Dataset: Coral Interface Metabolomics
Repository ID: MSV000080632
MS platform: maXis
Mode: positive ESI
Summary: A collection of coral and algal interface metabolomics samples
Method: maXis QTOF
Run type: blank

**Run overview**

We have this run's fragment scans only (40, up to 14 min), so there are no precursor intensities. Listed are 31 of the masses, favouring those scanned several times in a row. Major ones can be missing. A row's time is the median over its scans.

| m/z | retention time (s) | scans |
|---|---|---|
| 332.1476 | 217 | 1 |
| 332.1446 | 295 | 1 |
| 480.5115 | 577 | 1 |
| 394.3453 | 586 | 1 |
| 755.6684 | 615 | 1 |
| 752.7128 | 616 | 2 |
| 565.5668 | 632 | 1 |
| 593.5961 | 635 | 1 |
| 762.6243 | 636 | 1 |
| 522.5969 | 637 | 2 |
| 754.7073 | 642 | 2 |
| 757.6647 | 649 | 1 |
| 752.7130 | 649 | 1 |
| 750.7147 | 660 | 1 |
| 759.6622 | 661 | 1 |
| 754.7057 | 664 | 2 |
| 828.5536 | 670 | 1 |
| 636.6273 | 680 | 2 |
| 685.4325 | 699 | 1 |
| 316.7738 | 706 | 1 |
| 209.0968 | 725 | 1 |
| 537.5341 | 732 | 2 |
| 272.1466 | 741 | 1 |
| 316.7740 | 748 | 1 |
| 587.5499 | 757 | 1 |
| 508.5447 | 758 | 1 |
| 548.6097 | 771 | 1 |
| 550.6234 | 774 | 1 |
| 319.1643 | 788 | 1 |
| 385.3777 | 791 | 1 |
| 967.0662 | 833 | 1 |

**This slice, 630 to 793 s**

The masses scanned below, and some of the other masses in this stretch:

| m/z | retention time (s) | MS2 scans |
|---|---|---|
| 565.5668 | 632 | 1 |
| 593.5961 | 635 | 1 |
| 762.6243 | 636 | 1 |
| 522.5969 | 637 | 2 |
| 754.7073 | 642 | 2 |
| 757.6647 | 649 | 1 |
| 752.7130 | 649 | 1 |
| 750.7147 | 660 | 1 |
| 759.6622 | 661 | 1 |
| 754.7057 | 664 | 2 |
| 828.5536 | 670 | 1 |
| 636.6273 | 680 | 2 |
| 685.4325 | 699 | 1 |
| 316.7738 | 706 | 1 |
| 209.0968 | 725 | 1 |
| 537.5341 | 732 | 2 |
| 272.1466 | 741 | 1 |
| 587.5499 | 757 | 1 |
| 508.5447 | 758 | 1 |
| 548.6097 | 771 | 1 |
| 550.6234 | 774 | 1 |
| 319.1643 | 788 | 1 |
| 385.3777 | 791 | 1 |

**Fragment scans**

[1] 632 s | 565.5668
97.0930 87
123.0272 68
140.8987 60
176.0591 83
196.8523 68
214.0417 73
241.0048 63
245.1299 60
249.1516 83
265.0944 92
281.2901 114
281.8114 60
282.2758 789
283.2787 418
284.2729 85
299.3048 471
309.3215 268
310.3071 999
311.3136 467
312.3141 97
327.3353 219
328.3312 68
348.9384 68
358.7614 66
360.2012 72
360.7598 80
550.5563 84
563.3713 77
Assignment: Ion formula probably C36H73N2O2+. Some main peaks are unassigned, so the spectrum may be mixed.

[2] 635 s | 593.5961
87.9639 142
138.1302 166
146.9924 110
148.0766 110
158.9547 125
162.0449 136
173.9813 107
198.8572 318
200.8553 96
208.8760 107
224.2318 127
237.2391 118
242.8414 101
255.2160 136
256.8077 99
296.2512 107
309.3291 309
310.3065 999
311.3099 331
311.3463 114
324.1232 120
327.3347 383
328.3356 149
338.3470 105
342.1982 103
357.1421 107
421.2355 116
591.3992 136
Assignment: Ion C38H77N2O2+, likely [M+H]+ of C38H76N2O2; structure open. Some main peaks are unassigned, so the spectrum may be mixed.

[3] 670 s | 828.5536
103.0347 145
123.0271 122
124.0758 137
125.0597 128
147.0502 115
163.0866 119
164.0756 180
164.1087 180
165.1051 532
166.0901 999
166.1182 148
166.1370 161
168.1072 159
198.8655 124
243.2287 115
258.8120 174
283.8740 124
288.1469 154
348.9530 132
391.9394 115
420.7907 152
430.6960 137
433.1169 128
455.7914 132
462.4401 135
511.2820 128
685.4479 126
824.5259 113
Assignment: Low-mass fragments fit 125.0597 C7H9O2+, 124.0758 C7H10NO+.

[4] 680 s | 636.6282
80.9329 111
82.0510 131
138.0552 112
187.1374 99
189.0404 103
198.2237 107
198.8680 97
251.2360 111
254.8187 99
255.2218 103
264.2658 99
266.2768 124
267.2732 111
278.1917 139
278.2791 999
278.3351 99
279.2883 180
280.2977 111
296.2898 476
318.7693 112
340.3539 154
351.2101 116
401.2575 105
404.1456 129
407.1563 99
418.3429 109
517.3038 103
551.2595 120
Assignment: Ion formula probably C41H82NO3+. Some main peaks are unassigned, so the spectrum may be mixed.

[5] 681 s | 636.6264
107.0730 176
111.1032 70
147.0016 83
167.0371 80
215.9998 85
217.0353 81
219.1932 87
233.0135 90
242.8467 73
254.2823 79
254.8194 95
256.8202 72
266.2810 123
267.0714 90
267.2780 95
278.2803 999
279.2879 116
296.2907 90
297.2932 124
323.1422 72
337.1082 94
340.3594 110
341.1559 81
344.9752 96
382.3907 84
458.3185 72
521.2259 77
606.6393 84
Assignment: Ion formula probably C41H82NO3+. Some main peaks are unassigned, so the spectrum may be mixed.

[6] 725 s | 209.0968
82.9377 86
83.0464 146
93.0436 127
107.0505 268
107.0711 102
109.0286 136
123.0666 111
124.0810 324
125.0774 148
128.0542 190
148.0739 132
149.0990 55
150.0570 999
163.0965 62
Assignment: Low-mass fragments fit 107.0711 C4H11O3+.

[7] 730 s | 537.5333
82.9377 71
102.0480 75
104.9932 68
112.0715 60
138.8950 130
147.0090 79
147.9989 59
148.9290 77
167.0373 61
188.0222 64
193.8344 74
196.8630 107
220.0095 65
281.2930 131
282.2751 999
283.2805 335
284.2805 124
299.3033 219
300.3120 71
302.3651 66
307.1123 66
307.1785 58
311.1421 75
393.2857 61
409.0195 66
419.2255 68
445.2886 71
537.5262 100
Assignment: Ion formula probably C34H69N2O2+. This scan alone may not settle the call. Some main peaks are unassigned, so the spectrum may be mixed.

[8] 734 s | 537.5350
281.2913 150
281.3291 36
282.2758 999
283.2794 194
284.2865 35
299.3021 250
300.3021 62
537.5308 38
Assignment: Ion formula probably C34H69N2O2+. This scan alone may not settle the call. Some main peaks are unassigned, so the spectrum may be mixed.

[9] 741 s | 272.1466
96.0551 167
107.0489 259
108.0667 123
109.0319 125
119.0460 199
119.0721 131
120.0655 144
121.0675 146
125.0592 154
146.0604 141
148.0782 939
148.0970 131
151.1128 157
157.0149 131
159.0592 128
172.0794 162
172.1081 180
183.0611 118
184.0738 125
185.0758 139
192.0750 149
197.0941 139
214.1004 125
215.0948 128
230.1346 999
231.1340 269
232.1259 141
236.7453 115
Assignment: Low-mass fragments fit 148.0970 C6H14NO3+, 120.0655 C4H10NO3+, 96.0551 C4H6N3+.

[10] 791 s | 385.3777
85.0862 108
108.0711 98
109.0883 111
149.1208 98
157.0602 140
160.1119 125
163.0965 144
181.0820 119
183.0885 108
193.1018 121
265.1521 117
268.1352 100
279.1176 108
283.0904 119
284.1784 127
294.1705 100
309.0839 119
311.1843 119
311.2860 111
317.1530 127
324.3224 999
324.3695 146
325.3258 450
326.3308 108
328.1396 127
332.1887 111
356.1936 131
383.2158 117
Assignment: Low-mass fragments fit 160.1119 C11H14N+, 157.0602 C6H9N2O3+.

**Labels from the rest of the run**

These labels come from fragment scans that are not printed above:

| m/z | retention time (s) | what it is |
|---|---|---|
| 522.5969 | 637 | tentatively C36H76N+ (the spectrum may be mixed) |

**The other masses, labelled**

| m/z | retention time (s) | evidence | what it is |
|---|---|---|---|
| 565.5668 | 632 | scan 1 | tentatively C36H73N2O2+ (the spectrum may be mixed) |
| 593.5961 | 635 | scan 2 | probably C38H76N2O2 [M+H]+ (the spectrum may be mixed) |
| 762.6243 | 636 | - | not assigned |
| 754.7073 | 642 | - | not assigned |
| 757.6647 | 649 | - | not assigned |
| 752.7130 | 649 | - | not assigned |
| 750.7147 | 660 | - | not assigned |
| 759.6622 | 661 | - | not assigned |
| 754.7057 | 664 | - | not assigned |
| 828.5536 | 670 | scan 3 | not assigned |
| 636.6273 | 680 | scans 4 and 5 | tentatively C41H82NO3+ (the spectrum may be mixed) |
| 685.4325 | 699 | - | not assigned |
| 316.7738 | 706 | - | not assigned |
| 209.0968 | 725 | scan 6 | not assigned |
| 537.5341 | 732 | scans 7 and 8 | tentatively C34H69N2O2+ (the spectrum may be mixed) |
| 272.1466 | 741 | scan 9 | not assigned |
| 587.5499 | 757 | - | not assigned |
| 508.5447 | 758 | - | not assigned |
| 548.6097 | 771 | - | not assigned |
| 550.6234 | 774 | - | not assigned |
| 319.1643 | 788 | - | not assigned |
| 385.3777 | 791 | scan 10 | not assigned |